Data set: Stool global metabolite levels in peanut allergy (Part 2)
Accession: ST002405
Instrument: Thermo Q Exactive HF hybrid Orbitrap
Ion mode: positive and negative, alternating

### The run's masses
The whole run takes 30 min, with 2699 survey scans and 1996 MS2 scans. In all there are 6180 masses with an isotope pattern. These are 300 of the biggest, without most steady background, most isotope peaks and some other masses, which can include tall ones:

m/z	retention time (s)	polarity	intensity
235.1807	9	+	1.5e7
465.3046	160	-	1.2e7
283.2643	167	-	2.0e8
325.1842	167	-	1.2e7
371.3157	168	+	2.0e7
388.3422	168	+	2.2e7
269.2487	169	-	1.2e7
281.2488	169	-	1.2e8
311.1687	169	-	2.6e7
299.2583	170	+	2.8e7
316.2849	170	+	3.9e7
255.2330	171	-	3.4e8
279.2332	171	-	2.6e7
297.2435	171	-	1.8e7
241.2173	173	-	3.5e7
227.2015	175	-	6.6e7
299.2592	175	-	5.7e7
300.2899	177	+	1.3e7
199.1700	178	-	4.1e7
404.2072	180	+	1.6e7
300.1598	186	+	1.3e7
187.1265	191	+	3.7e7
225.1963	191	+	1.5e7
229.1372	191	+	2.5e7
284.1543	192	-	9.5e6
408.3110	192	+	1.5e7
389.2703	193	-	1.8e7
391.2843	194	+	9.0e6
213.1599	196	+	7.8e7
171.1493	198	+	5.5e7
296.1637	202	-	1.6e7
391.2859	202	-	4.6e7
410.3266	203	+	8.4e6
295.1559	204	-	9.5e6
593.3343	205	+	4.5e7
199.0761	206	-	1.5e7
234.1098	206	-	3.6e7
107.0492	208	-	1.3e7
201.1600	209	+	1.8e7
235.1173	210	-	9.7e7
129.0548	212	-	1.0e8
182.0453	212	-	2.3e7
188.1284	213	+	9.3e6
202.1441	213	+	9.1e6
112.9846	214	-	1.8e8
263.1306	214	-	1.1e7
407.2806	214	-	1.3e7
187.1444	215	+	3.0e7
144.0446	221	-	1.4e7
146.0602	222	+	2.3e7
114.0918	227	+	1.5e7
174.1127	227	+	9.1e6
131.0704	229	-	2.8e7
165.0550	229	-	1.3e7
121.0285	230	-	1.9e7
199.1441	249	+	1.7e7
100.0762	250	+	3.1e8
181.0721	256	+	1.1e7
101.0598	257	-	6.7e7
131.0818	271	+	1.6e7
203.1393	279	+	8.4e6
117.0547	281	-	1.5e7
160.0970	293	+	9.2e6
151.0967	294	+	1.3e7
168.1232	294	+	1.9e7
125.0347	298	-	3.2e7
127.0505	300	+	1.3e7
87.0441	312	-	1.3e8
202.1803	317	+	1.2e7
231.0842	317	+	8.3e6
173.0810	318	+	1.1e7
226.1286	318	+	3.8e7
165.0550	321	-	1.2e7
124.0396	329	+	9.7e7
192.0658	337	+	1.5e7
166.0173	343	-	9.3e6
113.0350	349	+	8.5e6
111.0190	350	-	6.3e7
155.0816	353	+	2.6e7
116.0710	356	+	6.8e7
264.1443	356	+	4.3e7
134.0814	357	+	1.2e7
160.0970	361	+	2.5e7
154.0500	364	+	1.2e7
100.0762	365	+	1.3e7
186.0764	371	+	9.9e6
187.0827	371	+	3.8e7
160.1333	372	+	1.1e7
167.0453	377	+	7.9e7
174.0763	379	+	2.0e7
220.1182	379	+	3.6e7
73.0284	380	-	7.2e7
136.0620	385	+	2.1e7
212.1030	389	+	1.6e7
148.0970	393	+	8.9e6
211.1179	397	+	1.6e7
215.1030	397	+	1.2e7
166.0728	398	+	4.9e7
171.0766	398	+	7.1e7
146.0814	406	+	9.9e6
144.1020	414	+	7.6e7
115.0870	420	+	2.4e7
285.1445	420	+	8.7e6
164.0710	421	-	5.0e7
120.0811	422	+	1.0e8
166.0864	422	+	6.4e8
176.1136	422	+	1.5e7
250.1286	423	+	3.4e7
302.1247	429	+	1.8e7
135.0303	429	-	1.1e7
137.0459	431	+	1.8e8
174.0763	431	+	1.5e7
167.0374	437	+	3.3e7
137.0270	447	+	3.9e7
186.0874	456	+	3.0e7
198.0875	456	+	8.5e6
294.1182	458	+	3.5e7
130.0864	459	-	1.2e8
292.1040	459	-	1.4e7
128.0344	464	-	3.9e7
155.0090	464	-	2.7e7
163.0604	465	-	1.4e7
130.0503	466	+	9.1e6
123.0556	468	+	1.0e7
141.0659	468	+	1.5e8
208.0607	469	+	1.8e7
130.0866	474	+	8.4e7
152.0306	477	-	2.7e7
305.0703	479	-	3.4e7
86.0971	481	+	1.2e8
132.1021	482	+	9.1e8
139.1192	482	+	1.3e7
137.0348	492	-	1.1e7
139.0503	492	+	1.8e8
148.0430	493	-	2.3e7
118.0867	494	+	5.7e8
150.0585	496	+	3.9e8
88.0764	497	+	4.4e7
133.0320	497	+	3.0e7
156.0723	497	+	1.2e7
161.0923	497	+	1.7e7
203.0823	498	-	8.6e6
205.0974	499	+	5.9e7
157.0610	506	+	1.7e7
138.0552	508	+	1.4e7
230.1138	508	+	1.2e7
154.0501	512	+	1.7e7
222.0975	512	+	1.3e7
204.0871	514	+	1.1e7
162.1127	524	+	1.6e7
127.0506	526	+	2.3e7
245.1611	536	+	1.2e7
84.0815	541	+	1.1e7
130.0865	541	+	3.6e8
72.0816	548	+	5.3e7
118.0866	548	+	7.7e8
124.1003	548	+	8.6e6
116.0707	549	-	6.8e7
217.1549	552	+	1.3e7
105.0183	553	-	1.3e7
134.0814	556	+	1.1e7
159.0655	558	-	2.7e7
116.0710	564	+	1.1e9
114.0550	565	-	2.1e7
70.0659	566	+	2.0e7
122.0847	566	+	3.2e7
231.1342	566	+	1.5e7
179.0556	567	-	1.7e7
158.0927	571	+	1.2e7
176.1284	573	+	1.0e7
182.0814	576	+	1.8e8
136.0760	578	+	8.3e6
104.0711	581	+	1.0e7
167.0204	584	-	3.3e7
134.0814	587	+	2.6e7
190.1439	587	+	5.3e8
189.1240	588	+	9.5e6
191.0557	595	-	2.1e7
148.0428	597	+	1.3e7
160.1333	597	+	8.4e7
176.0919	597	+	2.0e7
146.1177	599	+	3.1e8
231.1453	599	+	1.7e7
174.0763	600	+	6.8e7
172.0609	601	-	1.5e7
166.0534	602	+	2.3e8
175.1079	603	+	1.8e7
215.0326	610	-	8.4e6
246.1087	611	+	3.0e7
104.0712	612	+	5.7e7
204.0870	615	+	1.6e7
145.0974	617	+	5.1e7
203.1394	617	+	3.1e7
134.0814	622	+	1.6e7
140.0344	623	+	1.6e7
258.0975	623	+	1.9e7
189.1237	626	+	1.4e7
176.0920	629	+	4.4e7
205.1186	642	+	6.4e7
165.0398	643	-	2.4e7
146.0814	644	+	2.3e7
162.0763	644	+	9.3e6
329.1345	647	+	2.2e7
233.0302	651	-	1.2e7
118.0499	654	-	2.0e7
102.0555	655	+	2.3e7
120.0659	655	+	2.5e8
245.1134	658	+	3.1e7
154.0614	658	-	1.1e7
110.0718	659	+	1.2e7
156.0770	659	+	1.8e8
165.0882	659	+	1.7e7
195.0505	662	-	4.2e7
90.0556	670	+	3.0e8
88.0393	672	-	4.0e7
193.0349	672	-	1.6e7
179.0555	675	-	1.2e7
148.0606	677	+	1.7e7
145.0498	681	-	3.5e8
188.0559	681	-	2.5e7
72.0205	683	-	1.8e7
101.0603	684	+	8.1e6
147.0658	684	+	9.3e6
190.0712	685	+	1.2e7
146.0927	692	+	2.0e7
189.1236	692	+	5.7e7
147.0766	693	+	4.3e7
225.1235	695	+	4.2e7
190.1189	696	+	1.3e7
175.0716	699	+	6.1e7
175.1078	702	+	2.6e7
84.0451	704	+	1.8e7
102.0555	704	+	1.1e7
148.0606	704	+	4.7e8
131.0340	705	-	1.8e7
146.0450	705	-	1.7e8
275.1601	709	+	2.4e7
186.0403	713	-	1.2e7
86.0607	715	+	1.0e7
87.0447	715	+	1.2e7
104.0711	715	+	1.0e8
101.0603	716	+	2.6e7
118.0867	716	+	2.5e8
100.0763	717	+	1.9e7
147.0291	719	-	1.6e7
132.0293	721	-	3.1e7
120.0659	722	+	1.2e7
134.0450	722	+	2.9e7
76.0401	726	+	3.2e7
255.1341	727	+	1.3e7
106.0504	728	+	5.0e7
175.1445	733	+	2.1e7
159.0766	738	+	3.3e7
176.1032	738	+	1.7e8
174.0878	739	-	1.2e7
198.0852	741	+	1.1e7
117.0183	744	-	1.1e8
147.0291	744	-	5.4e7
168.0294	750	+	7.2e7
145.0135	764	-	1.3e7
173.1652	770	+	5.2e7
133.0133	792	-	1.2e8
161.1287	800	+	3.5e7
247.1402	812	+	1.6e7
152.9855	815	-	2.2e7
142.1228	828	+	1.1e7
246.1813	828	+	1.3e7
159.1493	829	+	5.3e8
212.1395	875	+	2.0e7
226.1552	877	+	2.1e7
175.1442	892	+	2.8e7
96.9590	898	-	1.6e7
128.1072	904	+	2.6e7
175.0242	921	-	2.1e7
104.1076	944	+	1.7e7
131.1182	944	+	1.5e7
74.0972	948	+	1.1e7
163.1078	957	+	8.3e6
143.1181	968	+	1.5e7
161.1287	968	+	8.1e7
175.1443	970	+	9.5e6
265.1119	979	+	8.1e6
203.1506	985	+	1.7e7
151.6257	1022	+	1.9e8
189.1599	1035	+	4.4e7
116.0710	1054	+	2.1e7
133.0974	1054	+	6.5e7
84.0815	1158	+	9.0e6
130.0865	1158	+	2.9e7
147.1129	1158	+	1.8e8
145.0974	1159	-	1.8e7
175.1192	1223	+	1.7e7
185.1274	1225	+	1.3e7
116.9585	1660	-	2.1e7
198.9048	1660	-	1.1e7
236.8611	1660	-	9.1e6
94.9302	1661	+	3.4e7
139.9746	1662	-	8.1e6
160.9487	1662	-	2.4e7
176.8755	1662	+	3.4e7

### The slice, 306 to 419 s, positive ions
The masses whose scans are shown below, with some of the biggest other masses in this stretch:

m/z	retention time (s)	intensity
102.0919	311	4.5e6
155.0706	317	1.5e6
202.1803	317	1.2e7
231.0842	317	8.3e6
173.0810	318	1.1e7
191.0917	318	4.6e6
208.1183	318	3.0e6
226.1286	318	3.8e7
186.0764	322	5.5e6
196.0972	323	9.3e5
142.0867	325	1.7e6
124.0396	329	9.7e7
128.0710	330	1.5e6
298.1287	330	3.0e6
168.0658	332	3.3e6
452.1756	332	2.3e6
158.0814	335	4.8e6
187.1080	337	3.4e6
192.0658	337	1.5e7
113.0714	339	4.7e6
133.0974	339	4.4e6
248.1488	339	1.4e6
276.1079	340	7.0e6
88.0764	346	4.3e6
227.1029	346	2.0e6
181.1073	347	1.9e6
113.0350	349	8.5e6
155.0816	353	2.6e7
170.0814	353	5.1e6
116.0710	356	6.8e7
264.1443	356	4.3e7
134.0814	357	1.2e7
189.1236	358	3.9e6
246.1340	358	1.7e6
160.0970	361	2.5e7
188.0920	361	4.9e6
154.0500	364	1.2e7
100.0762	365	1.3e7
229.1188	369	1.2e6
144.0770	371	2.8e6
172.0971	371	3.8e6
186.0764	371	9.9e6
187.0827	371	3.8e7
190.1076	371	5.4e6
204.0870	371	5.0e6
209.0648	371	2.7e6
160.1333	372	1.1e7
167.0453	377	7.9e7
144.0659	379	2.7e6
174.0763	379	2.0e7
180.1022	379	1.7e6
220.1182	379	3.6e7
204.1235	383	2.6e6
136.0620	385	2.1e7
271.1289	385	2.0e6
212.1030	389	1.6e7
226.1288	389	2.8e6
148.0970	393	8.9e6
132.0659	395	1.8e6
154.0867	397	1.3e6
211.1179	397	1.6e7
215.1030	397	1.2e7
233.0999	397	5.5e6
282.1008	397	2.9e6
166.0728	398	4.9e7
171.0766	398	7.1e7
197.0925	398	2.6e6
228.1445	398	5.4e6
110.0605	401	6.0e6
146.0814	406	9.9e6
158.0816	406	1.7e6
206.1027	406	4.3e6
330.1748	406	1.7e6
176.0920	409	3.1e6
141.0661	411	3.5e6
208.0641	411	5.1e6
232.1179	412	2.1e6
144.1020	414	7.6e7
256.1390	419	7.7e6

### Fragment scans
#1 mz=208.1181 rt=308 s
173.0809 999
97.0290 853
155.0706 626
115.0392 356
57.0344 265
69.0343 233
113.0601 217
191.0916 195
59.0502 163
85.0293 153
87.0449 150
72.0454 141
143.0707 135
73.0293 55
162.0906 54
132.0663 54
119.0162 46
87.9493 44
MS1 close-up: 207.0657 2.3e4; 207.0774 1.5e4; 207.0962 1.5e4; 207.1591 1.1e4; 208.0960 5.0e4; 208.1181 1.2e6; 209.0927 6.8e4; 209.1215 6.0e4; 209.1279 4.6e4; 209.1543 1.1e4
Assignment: Composition C8H18NO5+; not identified further. Confidence 0.99.
Peak formulas, by exact mass: 191.0916 C8H15O5+; 173.0809 C8H13O4+; 155.0706 C8H11O3+; 143.0707 C7H11O3+; 115.0392 C5H7O3+; 113.0601 C6H9O2+; 97.0290 C5H5O2+; 87.0449 C4H7O2+; 85.0293 C4H5O2+; 73.0293 C3H5O2+; 69.0343 C4H5O+; 59.0502 C3H7O+; 57.0344 C3H5O+

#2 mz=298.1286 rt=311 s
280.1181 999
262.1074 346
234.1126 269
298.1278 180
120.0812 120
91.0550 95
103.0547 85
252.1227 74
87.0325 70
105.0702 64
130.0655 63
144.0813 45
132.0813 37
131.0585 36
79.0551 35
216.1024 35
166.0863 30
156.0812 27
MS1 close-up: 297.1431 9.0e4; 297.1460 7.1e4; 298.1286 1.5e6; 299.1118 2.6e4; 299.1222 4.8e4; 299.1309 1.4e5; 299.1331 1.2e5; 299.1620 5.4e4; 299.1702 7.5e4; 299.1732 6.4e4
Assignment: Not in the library, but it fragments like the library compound (O=CC(NC(Cc1ccccc1)C(=O)O)C(O)C(O)C(O)CO) offset by -30.0106 = -CH2O. Ion C14H20NO6+, neutral C14H19NO6. The link is tentative.
Peak formulas, by exact mass: 298.1278 C14H20NO6+ (precursor); 280.1181 C14H18NO5+; 262.1074 C14H16NO4+; 252.1227 C13H18NO4+; 234.1126 C13H16NO3+; 216.1024 C13H14NO2+; 166.0863 C9H12NO2+; 156.0812 C11H10N+; 144.0813 C10H10N+; 132.0813 C9H10N+; 130.0655 C9H8N+; 120.0812 C8H10N+; 105.0702 C8H9+; 103.0547 C8H7+; 91.0550 C7H7+

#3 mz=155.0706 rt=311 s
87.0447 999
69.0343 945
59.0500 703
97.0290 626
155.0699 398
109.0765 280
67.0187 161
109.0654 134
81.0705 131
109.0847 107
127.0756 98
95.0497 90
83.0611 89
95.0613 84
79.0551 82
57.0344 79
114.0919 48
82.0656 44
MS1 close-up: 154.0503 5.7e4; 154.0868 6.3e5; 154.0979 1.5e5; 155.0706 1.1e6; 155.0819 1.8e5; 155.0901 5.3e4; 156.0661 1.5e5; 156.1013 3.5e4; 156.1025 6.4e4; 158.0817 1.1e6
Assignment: Appears at about the same time as scan 1, and together they fit one molecule, C8H14O5, as [M+NH4]+ there and [M+H-2H2O]+ here. The ion is then C8H11O3+.
Peak formulas, by exact mass: 155.0699 C8H11O3+ (precursor); 127.0756 C7H11O2+; 109.0654 C7H9O+; 97.0290 C5H5O2+; 95.0497 C6H7O+; 87.0447 C4H7O2+; 81.0705 C6H9+; 79.0551 C6H7+; 69.0343 C4H5O+; 67.0187 C4H3O+; 59.0500 C3H7O+; 57.0344 C3H5O+

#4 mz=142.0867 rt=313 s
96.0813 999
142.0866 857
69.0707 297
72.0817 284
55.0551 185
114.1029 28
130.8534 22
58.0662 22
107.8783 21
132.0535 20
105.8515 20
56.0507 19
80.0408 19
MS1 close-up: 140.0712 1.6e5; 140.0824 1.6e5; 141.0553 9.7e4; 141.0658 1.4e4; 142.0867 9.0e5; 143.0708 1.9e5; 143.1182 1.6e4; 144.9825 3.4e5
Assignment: Composition C7H12NO2+; not identified further. Confidence 1.00.
Peak formulas, by exact mass: 142.0866 C7H12NO2+ (precursor); 96.0813 C6H10N+; 72.0817 C4H10N+; 69.0707 C5H9+; 55.0551 C4H7+

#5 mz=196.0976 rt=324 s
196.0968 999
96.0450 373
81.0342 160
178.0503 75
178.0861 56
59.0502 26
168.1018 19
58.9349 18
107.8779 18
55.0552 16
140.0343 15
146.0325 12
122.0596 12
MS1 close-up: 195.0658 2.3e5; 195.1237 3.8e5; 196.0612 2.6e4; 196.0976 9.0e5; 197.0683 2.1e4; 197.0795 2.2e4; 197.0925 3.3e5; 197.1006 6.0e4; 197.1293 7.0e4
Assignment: Composition C10H14NO3+; not identified further. Confidence 0.99.
Peak formulas, by exact mass: 196.0968 C10H14NO3+ (precursor); 178.0861 C10H12NO2+; 168.1018 C9H14NO2+; 140.0343 C6H6NO3+; 96.0450 C5H6NO+; 81.0342 C5H5O+; 59.0502 C3H7O+; 55.0552 C4H7+

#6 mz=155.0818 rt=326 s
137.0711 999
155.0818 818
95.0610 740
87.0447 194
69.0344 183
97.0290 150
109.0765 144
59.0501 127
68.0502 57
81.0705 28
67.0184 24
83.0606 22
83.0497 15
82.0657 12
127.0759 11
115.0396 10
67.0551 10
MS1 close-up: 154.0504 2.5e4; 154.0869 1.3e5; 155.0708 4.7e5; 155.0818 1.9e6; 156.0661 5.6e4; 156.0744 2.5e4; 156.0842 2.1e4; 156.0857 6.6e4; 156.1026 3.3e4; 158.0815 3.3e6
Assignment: Ion C7H11N2O2+, likely [M+H]+ of C7H10N2O2; structure open. Confidence 0.96.
Ranked candidates for C7H10N2O2 [M+H]+: 3-(1-methylimidazol-4-yl)propanoic acid, Cn1cnc(CCC(=O)O)c1 22%; something else 78%
Peak formulas, by exact mass: 155.0818 C7H11N2O2+ (precursor); 137.0711 C7H9N2O+; 109.0765 C6H9N2+; 97.0290 C5H5O2+; 95.0610 C5H7N2+; 87.0447 C4H7O2+; 69.0344 C4H5O+; 68.0502 C4H6N+; 59.0501 C3H7O+

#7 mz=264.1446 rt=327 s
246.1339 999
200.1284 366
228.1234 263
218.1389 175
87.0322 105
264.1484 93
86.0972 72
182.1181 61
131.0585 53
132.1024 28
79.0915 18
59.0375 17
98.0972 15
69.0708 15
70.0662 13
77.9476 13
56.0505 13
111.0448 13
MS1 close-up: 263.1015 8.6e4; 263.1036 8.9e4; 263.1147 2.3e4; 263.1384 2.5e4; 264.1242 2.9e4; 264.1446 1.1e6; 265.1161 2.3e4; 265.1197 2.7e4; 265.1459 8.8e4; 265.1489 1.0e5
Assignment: Ion C11H22NO6+, likely [M+H]+ of C11H21NO6; structure open. Confidence 0.95.
Ranked candidates for C11H21NO6 [M+H]+: CC(C)CC(NCC(=O)C(O)C(O)CO)C(=O)O 18%; CC(C)CC(NCC1(O)OCC(O)C1O)C(=O)O (in silico) 6%; something else 76%
Peak formulas, by exact mass: 246.1339 C11H20NO5+; 228.1234 C11H18NO4+; 218.1389 C10H20NO4+; 200.1284 C10H18NO3+; 182.1181 C10H16NO2+; 86.0972 C5H12N+

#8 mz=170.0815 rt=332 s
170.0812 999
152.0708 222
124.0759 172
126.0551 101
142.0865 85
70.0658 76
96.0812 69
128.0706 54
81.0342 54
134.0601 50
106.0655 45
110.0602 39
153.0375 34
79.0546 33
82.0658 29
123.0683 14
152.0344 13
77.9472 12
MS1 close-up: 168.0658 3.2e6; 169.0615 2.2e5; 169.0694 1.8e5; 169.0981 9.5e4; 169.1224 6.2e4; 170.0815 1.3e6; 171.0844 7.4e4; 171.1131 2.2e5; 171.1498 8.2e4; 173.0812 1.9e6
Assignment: Composition C8H12NO3+; not identified further. Confidence 0.99.
Peak formulas, by exact mass: 170.0812 C8H12NO3+ (precursor); 152.0708 C8H10NO2+; 142.0865 C7H12NO2+; 134.0601 C8H8NO+; 128.0706 C6H10NO2+; 126.0551 C6H8NO2+; 124.0759 C7H10NO+; 110.0602 C6H8NO+; 106.0655 C7H8N+; 96.0812 C6H10N+; 82.0658 C5H8N+; 81.0342 C5H5O+; 79.0546 C6H7+; 70.0658 C4H8N+

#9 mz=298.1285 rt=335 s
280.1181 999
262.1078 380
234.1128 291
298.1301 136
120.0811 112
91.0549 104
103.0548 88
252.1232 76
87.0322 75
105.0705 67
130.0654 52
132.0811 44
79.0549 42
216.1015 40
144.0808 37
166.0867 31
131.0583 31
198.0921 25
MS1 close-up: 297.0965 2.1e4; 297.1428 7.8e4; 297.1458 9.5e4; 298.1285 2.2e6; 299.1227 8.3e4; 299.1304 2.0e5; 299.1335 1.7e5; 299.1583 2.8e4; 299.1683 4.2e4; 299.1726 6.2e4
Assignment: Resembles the [M+H]+ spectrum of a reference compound (O=CC(NC(Cc1ccccc1)C(=O)O)C(O)C(O)C(O)CO, m/z 328.1391); the precursor differs by -CH2O. Likely C14H19NO6, observed as [M+H]+. The formula is firmer than the structure.
Peak formulas, by exact mass: 298.1301 C14H20NO6+ (precursor); 280.1181 C14H18NO5+; 262.1078 C14H16NO4+; 252.1232 C13H18NO4+; 234.1128 C13H16NO3+; 216.1015 C13H14NO2+; 198.0921 C13H12NO+; 166.0867 C9H12NO2+; 144.0808 C10H10N+; 132.0811 C9H10N+; 130.0654 C9H8N+; 120.0811 C8H10N+; 105.0705 C8H9+; 103.0548 C8H7+; 91.0549 C7H7+

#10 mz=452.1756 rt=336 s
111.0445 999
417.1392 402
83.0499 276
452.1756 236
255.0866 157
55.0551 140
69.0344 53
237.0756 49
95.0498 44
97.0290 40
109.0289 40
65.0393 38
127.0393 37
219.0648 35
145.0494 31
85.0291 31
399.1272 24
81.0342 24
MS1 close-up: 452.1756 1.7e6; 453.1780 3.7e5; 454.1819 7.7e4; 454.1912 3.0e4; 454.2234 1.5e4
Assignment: Ion C18H30NO12+, likely [M+NH4]+ of C18H26O12; structure open. Confidence 0.98.
Peak formulas, by exact mass: 452.1756 C18H30NO12+ (precursor); 417.1392 C18H25O11+; 255.0866 C12H15O6+; 237.0756 C12H13O5+; 111.0445 C6H7O2+; 97.0290 C5H5O2+; 95.0498 C6H7O+; 83.0499 C5H7O+; 69.0344 C4H5O+; 55.0551 C4H7+

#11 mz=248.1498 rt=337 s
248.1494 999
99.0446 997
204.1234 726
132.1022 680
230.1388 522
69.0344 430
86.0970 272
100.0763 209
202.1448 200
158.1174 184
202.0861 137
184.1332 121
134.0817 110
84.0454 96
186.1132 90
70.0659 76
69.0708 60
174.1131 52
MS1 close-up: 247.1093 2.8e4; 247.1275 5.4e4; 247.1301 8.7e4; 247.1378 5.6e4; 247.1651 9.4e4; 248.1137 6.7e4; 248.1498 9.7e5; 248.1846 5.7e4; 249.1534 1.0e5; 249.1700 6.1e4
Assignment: Ion C11H22NO5+, likely [M+H]+ of C11H21NO5; structure open. Confidence 0.96.
Peak formulas, by exact mass: 248.1494 C11H22NO5+ (precursor); 230.1388 C11H20NO4+; 204.1234 C9H18NO4+; 202.1448 C10H20NO3+; 186.1132 C9H16NO3+; 184.1332 C10H18NO2+; 174.1131 C8H16NO3+; 158.1174 C8H16NO2+; 134.0817 C5H12NO3+; 132.1022 C6H14NO2+; 100.0763 C5H10NO+; 99.0446 C5H7O2+; 86.0970 C5H12N+; 84.0454 C4H6NO+; 70.0659 C4H8N+; 69.0708 C5H9+; 69.0344 C4H5O+

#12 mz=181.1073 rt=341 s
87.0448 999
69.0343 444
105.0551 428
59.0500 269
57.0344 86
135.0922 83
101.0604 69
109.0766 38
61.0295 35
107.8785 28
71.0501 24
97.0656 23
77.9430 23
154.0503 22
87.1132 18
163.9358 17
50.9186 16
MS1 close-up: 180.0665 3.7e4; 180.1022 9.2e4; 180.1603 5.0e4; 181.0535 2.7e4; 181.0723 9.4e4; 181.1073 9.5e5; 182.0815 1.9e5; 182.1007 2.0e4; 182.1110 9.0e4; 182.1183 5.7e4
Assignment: Ion C7H17O5+, likely [M+H]+ of C7H16O5; structure open. Confidence 0.99.
Ranked candidates for C7H16O5 [M+H]+: 3-[(2R)-1-hydroxypropan-2-yl]oxybutane-1,2,4-triol, CC(CO)OC(CO)C(O)CO 18%; 4-(1-hydroxypropan-2-yloxy)butane-1,2,3-triol, CC(CO)OCC(O)C(O)CO 8%; CC(O)COCC(O)C(O)CO (in silico) 5%; 3-[(2S)-2-hydroxypropoxy]butane-1,2,4-triol, CC(O)COC(CO)C(O)CO 5%; something else 64%
Peak formulas, by exact mass: 105.0551 C4H9O3+; 101.0604 C5H9O2+; 87.0448 C4H7O2+; 69.0343 C4H5O+; 59.0500 C3H7O+; 57.0344 C3H5O+

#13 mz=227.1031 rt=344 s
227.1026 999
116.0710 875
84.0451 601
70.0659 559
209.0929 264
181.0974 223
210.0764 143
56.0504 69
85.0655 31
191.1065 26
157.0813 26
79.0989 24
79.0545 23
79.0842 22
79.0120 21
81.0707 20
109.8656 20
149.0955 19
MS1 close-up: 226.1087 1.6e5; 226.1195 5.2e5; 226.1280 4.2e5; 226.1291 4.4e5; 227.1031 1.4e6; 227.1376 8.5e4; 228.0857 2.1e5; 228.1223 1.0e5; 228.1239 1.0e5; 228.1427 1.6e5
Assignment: [M+H]+, C10H14N2O4, O=C(O)C1CCCN1C(=O)C1CCC(=O)N1, PyroGlu-Pro [level 2].
Peak formulas, by exact mass: 227.1026 C10H15N2O4+ (precursor); 209.0929 C10H13N2O3+; 181.0974 C9H13N2O2+; 116.0710 C5H10NO2+; 84.0451 C4H6NO+; 70.0659 C4H8N+ pyrrolinium (proline/pyrrolidine immonium); 56.0504 C3H6N+

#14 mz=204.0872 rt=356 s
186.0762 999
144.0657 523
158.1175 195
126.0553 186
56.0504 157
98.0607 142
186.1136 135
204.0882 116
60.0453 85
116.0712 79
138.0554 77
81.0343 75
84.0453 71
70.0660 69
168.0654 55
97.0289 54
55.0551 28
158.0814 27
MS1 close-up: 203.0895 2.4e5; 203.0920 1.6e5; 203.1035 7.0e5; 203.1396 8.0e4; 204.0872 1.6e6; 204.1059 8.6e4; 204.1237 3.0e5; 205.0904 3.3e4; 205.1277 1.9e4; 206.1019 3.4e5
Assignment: Composition C8H14NO5+; not identified further. Confidence 0.99.
Peak formulas, by exact mass: 204.0882 C8H14NO5+ (precursor); 186.0762 C8H12NO4+; 168.0654 C8H10NO3+; 144.0657 C6H10NO3+; 138.0554 C7H8NO2+; 126.0553 C6H8NO2+; 116.0712 C5H10NO2+; 98.0607 C5H8NO+; 97.0289 C5H5O2+; 84.0453 C4H6NO+; 81.0343 C5H5O+; 70.0660 C4H8N+; 60.0453 C2H6NO+; 56.0504 C3H6N+

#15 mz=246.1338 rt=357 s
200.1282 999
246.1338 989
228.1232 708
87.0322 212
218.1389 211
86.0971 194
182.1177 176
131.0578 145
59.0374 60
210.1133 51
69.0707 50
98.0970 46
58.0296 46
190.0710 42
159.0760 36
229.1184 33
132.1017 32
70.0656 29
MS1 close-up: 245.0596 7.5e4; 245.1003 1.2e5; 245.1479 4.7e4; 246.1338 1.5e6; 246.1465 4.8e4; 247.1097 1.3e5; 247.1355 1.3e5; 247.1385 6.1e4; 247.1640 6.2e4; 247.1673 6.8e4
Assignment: This mass peaks at the same time as that of scan 7, and the two masses fit one molecule, C11H21NO6, as [M+H]+ there and [M+H-H2O]+ here. The ion is then C11H20NO5+.
Peak formulas, by exact mass: 246.1338 C11H20NO5+ (precursor); 228.1232 C11H18NO4+; 218.1389 C10H20NO4+; 210.1133 C11H16NO3+; 200.1282 C10H18NO3+; 190.0710 C7H12NO5+; 182.1177 C10H16NO2+; 98.0970 C6H12N+; 86.0971 C5H12N+; 69.0707 C5H9+; 58.0296 C2H4NO+

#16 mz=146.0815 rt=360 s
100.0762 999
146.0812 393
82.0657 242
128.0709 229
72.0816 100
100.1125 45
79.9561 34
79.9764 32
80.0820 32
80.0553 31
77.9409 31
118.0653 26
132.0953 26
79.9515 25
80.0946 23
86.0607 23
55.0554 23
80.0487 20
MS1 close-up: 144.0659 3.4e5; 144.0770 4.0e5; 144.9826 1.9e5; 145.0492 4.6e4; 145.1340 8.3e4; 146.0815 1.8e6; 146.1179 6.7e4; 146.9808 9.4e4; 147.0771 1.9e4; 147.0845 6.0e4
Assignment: Ion C6H12NO3+, likely [M+H]+ of C6H11NO3; structure open. Confidence 0.96.
Ranked candidates for C6H11NO3 [M+H]+: CN1CC(O)CC1C(=O)O 15%; O=C(O)C1CCC(O)CN1 9%; something else 76%
Peak formulas, by exact mass: 146.0812 C6H12NO3+ (precursor); 128.0709 C6H10NO2+; 100.0762 C5H10NO+; 82.0657 C5H8N+; 72.0816 C4H10N+

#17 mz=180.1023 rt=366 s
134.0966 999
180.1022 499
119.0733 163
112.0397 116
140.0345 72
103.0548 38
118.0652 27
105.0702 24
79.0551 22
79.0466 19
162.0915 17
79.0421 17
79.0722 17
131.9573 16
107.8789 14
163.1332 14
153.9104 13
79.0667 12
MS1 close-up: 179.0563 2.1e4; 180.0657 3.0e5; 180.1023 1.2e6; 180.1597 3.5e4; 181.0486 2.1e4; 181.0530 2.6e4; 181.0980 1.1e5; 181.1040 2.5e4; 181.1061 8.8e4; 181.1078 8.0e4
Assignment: Ion C10H14NO2+, likely [M+H]+ of C10H13NO2; structure open. Confidence 0.95.
Ranked candidates for C10H13NO2 [M+H]+: N-Methylphenylalanine, CNC(Cc1ccccc1)C(=O)O 45%; something else 55%
Peak formulas, by exact mass: 180.1022 C10H14NO2+ (precursor); 134.0966 C9H12N+; 119.0733 C8H9N+•; 112.0397 C5H6NO2+

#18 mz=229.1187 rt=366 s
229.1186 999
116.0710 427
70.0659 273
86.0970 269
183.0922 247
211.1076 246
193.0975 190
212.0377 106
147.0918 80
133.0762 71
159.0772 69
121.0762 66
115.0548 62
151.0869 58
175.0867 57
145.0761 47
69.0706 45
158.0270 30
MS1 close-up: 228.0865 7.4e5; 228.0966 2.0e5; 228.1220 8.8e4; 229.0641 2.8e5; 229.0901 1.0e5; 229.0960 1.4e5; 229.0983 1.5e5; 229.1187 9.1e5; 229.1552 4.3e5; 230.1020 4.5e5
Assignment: Composition C10H17N2O4+; not identified further. Confidence 0.98.
Peak formulas, by exact mass: 229.1186 C10H17N2O4+ (precursor); 211.1076 C10H15N2O3+; 193.0975 C10H13N2O2+; 175.0867 C10H11N2O+; 159.0772 C6H11N2O3+; 151.0869 C8H11N2O+; 147.0918 C9H11N2+; 145.0761 C9H9N2+; 133.0762 C8H9N2+; 121.0762 C7H9N2+; 116.0710 C5H10NO2+; 115.0548 C9H7+; 86.0970 C5H12N+; 70.0659 C4H8N+; 69.0706 C5H9+

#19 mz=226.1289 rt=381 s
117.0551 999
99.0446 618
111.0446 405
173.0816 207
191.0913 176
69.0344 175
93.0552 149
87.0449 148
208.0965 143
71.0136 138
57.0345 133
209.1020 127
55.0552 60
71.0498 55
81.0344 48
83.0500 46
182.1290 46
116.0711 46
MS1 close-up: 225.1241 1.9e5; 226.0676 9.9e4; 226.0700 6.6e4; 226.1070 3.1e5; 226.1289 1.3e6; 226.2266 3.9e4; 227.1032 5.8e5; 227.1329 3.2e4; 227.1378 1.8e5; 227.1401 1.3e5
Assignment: Composition C8H20NO6+; not identified further. Confidence 0.98.
Peak formulas, by exact mass: 209.1020 C8H17O6+; 191.0913 C8H15O5+; 173.0816 C8H13O4+; 117.0551 C5H9O3+; 111.0446 C6H7O2+; 99.0446 C5H7O2+; 93.0552 C3H9O3+; 87.0449 C4H7O2+; 83.0500 C5H7O+; 81.0344 C5H5O+; 71.0498 C4H7O+; 71.0136 C3H3O2+; 69.0344 C4H5O+; 57.0345 C3H5O+; 55.0552 C4H7+

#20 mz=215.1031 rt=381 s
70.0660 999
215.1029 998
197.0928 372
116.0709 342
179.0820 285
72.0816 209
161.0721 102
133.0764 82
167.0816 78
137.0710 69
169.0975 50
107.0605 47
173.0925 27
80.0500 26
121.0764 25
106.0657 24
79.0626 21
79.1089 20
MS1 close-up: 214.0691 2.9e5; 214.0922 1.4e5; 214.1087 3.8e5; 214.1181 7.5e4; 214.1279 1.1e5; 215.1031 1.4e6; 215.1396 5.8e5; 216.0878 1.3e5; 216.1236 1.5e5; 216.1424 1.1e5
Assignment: Ion C9H15N2O4+, likely [M+H]+ of C9H14N2O4; structure open. Confidence 0.94.
Peak formulas, by exact mass: 215.1029 C9H15N2O4+ (precursor); 197.0928 C9H13N2O3+; 179.0820 C9H11N2O2+; 169.0975 C8H13N2O2+; 167.0816 C8H11N2O2+; 161.0721 C9H9N2O+; 137.0710 C7H9N2O+; 133.0764 C8H9N2+; 116.0709 C5H10NO2+; 107.0605 C6H7N2+; 72.0816 C4H10N+; 70.0660 C4H8N+

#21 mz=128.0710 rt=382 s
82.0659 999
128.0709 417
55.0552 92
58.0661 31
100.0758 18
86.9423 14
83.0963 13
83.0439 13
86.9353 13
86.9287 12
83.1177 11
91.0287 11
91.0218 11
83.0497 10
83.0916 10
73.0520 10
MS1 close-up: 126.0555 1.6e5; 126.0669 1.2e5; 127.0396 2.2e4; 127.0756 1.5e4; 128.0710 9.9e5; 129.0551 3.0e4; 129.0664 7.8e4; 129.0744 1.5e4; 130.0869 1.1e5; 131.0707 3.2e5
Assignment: Composition C6H10NO2+; not identified further. Confidence 1.00.
Ranked candidates: O=C(O)C1=NCCCC1 as [M+H]+ 16%; Isoguvacine, O=C(O)C1=CCNCC1 as [M+H]+ 7%; O=C(O)C1CCC(O)CN1 as [M+H-H2O]+ 4%; 4-Methylene-proline, C=C1CNC(C(=O)O)C1 as [M+H]+ 4%; something else 69%
Peak formulas, by exact mass: 128.0709 C6H10NO2+ (precursor); 82.0659 C5H8N+; 55.0552 C4H7+

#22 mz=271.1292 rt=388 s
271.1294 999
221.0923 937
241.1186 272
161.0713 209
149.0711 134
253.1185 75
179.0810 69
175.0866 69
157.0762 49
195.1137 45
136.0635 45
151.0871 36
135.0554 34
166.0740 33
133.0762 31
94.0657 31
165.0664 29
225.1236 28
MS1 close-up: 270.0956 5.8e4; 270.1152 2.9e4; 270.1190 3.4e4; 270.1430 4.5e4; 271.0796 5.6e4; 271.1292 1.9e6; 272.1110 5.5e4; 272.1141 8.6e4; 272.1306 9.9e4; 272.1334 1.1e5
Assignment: Composition C12H19N2O5+; not identified further. Confidence 0.98.
Ranked candidates for C12H18N2O5 [M+H]+: COC1=C(NCCO)C=C(CO)CC1=NCC(=O)O (in silico) 5%; COC1=C(N2CC2)CC(O)(CO)CC1=NCC(=O)O (in silico) 5%; CC=C(N=C1CC(O)(CO)CC(N)=C1OC)C(=O)O 4%; something else 86%
Peak formulas, by exact mass: 271.1294 C12H19N2O5+ (precursor); 253.1185 C12H17N2O4+; 241.1186 C11H17N2O4+; 221.0923 C11H13N2O3+; 195.1137 C10H15N2O2+; 179.0810 C9H11N2O2+; 175.0866 C10H11N2O+; 161.0713 C9H9N2O+; 157.0762 C10H9N2+; 149.0711 C8H9N2O+

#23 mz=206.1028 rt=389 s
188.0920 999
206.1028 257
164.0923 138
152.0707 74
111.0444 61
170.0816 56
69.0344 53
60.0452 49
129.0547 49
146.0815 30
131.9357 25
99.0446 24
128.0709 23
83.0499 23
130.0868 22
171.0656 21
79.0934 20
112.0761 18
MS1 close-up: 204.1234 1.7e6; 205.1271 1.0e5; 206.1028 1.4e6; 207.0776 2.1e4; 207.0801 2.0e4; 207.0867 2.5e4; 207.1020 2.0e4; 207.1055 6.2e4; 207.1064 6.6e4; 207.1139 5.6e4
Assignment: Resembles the [M+H]+ spectrum of swainsonine (OC1CN2CCCC(O)C2C1O, m/z 174.1125); the precursor differs by +O2. That gives C8H15NO5 ([M+H]+). Treat the relationship as a lead only.
Peak formulas, by exact mass: 206.1028 C8H16NO5+ (precursor); 188.0920 C8H14NO4+; 170.0816 C8H12NO3+; 152.0707 C8H10NO2+; 129.0547 C6H9O3+; 128.0709 C6H10NO2+; 112.0761 C6H10NO+; 111.0444 C6H7O2+; 99.0446 C5H7O2+; 69.0344 C4H5O+; 60.0452 C2H6NO+

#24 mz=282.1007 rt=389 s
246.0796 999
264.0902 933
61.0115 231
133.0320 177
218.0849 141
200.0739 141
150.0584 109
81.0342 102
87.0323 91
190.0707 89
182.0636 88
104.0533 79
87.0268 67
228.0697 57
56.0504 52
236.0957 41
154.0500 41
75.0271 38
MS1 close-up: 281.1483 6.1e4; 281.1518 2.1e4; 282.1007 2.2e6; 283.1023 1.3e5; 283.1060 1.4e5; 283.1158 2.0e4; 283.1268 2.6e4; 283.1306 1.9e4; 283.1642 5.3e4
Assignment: Ion C10H20NO6S+, likely [M+H]+ of C10H19NO6S; structure open. Confidence 0.98. Class: Carboxylic acids and derivatives.
Ranked candidates for C10H19NO6S [M+H]+: CSCCC(NC(=O)C(O)CC(O)CO)C(=O)O (in silico) 6%; CSCCC(NCC(=O)C(O)C(O)CO)C(=O)O 5%; something else 89%
Peak formulas, by exact mass: 264.0902 C10H18NO5S+; 246.0796 C10H16NO4S+; 236.0957 C9H18NO4S+; 228.0697 C10H14NO3S+; 218.0849 C9H16NO3S+; 200.0739 C9H14NO2S+; 190.0707 C7H12NO5+; 182.0636 C9H12NOS+; 154.0500 C7H8NO3+; 150.0584 C5H12NO2S+; 133.0320 C5H9O2S+; 104.0533 C4H10NS+; 87.0268 C4H7S+; 81.0342 C5H5O+; 61.0115 C2H5S+; 56.0504 C3H6N+

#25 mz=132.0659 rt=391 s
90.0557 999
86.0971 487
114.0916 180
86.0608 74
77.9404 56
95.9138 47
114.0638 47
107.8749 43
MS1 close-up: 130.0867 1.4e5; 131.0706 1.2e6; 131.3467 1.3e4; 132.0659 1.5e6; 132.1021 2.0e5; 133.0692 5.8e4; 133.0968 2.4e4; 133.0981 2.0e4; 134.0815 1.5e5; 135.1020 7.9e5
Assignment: Ion C5H10NO3+, likely [M+H]+ of C5H9NO3; structure open. Confidence 0.93. Class: Carboxylic acids and derivatives.
Ranked candidates for C5H9NO3 [M+H]+: N-acetylalanine, CC(=O)NC(C)C(=O)O 49%; something else 51%
Peak formulas, by exact mass: 90.0557 C3H8NO2+; 86.0608 C4H8NO+

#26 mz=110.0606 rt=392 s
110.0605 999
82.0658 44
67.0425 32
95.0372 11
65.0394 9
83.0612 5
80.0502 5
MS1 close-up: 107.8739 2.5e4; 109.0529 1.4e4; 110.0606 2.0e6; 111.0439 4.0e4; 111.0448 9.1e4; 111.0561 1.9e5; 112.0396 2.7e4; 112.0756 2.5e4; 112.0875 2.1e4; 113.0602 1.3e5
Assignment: Ion C6H8NO+, likely [M+H]+ of C6H7NO; structure open. Confidence 0.94.
Ranked candidates for C6H7NO [M+H]+: 3-Hydroxy-2-methylpyridine, Cc1ncccc1O 14%; 6-Methyl-3-hydroxypyridine, Cc1ccc(O)cn1 4%; something else 82%
Peak formulas, by exact mass: 110.0605 C6H8NO+ (precursor); 95.0372 C5H5NO+•; 82.0658 C5H8N+; 80.0502 C5H6N+; 65.0394 C5H5+

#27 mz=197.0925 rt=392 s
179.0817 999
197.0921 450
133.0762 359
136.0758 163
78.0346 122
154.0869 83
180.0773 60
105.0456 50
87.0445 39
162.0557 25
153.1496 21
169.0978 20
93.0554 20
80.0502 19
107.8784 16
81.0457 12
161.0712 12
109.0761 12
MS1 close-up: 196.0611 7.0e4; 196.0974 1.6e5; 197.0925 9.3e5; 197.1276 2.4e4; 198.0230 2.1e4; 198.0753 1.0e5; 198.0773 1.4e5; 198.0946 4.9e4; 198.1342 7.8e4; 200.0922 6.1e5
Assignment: Appears at about the same time as scan 20, and together they fit one molecule, C9H14N2O4, as [M+H]+ there and [M+H-H2O]+ here. That would make the ion C9H13N2O3+.
Ranked candidates for C9H12N2O3 [M+H]+: 4-(1H-pyrrole-2-carbonylamino)butanoic acid, O=C(O)CCCNC(=O)c1ccc[nH]1 18%; something else 82%
Peak formulas, by exact mass: 197.0921 C9H13N2O3+ (precursor); 179.0817 C9H11N2O2+; 154.0869 C8H12NO2+; 136.0758 C8H10NO+; 133.0762 C8H9N2+; 105.0456 C6H5N2+; 78.0346 C5H4N+

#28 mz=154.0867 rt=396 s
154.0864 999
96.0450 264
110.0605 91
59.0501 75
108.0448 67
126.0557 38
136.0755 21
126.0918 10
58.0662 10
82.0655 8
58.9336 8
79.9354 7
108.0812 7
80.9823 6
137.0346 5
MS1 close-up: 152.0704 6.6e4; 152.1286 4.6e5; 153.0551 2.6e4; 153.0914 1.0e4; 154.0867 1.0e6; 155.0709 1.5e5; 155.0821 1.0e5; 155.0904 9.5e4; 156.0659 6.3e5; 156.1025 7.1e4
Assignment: Composition C8H12NO2+; not identified further. Confidence 1.00.
Peak formulas, by exact mass: 154.0864 C8H12NO2+ (precursor); 136.0755 C8H10NO+; 126.0557 C6H8NO2+; 110.0605 C6H8NO+; 108.0448 C6H6NO+; 96.0450 C5H6NO+; 59.0501 C3H7O+

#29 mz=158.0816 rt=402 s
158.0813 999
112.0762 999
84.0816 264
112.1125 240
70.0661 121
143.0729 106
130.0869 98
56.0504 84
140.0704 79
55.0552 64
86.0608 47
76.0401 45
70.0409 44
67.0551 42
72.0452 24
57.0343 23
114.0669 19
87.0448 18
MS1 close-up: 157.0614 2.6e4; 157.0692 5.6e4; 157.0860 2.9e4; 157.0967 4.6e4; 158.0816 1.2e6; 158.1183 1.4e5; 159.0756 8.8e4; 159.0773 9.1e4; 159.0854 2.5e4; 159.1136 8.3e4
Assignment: Composition C7H12NO3+; not identified further. Confidence 1.00.
Peak formulas, by exact mass: 158.0813 C7H12NO3+ (precursor); 140.0704 C7H10NO2+; 130.0869 C6H12NO2+; 112.0762 C6H10NO+; 86.0608 C4H8NO+; 84.0816 C5H10N+; 76.0401 C2H6NO2+; 70.0661 C4H8N+; 67.0551 C5H7+; 56.0504 C3H6N+; 55.0552 C4H7+

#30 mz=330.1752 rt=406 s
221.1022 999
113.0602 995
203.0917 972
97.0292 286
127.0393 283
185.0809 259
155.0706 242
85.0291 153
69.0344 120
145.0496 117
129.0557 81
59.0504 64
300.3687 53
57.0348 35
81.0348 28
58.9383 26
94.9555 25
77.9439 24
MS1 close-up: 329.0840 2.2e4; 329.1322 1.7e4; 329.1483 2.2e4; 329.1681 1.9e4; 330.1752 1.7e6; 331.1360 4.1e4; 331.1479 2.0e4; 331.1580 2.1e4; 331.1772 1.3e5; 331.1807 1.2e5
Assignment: Ion C12H28NO9+, likely [M+NH4]+ of C12H24O9; structure open. This scan alone may not settle the call. Confidence 0.91.
Peak formulas, by exact mass: 221.1022 C9H17O6+; 203.0917 C9H15O5+; 185.0809 C9H13O4+; 155.0706 C8H11O3+; 145.0496 C6H9O4+; 129.0557 C6H9O3+; 127.0393 C6H7O3+; 113.0602 C6H9O2+; 97.0292 C5H5O2+; 85.0291 C4H5O2+; 69.0344 C4H5O+

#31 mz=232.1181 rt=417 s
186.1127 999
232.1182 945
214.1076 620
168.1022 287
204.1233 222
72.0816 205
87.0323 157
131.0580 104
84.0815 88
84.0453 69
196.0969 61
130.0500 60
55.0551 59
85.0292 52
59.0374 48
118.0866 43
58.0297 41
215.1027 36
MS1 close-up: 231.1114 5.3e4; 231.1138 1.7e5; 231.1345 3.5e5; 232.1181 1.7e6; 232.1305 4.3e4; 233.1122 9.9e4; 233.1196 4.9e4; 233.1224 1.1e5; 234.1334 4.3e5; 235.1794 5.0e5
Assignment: Composition C10H18NO5+; not identified further. Confidence 1.00.
Ranked candidates for C10H19NO6 [M+H-H2O]+: CC(C)C(NCC(=O)C(O)C(O)CO)C(=O)O 34%; CC(C)C(NCC1(O)OCC(O)C1O)C(=O)O (in silico) 3%; something else 63%
Peak formulas, by exact mass: 232.1182 C10H18NO5+ (precursor); 214.1076 C10H16NO4+; 204.1233 C9H18NO4+; 196.0969 C10H14NO3+; 186.1127 C9H16NO3+; 168.1022 C9H14NO2+; 130.0500 C5H8NO3+; 118.0866 C5H12NO2+; 85.0292 C4H5O2+; 84.0815 C5H10N+; 84.0453 C4H6NO+; 72.0816 C4H10N+; 58.0297 C2H4NO+; 55.0551 C4H7+

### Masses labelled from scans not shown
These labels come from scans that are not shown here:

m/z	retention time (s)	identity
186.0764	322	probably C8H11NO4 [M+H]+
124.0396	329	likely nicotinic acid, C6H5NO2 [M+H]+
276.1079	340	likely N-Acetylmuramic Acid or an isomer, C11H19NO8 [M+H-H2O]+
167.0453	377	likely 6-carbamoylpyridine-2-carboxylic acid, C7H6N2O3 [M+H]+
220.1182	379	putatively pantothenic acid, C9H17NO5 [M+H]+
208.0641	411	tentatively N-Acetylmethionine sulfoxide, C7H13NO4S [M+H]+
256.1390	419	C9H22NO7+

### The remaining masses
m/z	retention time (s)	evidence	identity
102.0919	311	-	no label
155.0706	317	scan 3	C8H11O3+
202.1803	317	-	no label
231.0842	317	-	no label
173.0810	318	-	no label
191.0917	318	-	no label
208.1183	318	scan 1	C8H18NO5+
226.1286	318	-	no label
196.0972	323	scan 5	C10H14NO3+
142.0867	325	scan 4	C7H12NO2+
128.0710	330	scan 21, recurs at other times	C6H10NO2+ (perhaps background, or a peak's tail)
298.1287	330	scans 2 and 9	probably C14H19NO6 [M+H]+
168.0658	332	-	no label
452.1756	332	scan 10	probably C18H26O12 [M+NH4]+
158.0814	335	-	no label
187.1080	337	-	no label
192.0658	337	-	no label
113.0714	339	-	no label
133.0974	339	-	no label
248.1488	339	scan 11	probably C11H21NO5 [M+H]+
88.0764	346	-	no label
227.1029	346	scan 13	putatively PyroGlu-Pro, C10H14N2O4 [M+H]+
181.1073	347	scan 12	probably C7H16O5 [M+H]+
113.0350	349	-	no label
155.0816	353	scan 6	probably C7H10N2O2 [M+H]+
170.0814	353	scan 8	C8H12NO3+
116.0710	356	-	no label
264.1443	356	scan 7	probably C11H21NO6 [M+H]+
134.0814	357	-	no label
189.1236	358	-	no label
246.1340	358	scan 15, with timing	probably [M+H-H2O]+ of the molecule that gives 264.1443 (C11H21NO6)
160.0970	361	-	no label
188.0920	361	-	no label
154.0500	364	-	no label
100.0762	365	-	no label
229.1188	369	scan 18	C10H17N2O4+
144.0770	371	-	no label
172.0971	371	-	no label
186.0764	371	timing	probably an in-source fragment of the molecule that gives 204.0870 (C8H14NO5+)
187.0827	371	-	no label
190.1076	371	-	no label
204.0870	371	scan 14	C8H14NO5+
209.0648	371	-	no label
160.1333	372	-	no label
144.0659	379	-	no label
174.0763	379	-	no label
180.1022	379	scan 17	probably C10H13NO2 [M+H]+
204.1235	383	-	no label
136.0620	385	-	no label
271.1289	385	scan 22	C12H19N2O5+
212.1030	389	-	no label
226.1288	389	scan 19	C8H20NO6+
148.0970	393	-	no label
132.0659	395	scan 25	probably C5H9NO3 [M+H]+
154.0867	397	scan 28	C8H12NO2+
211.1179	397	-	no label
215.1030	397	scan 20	probably C9H14N2O4 [M+H]+
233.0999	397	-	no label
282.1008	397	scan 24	probably C10H19NO6S [M+H]+
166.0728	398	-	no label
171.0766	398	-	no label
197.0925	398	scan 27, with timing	probably [M+H-H2O]+ of the molecule that gives 215.1030 (C9H14N2O4)
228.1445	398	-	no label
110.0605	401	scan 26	probably C6H7NO [M+H]+
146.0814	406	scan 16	probably C6H11NO3 [M+H]+
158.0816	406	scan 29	C7H12NO3+
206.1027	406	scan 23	probably C8H15NO5 [M+H]+
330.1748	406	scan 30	probably C12H24O9 [M+NH4]+
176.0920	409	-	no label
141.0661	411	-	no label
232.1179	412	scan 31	C10H18NO5+
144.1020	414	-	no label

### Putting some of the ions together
- At 356 s, 2 masses probably come from one molecule, C11H21NO6: 264.1443 [M+H]+ and 246.1340 [M+H-H2O]+.
- At 397 s, 2 masses probably come from one molecule, C9H14N2O4: 215.1030 [M+H]+ and 197.0925 [M+H-H2O]+.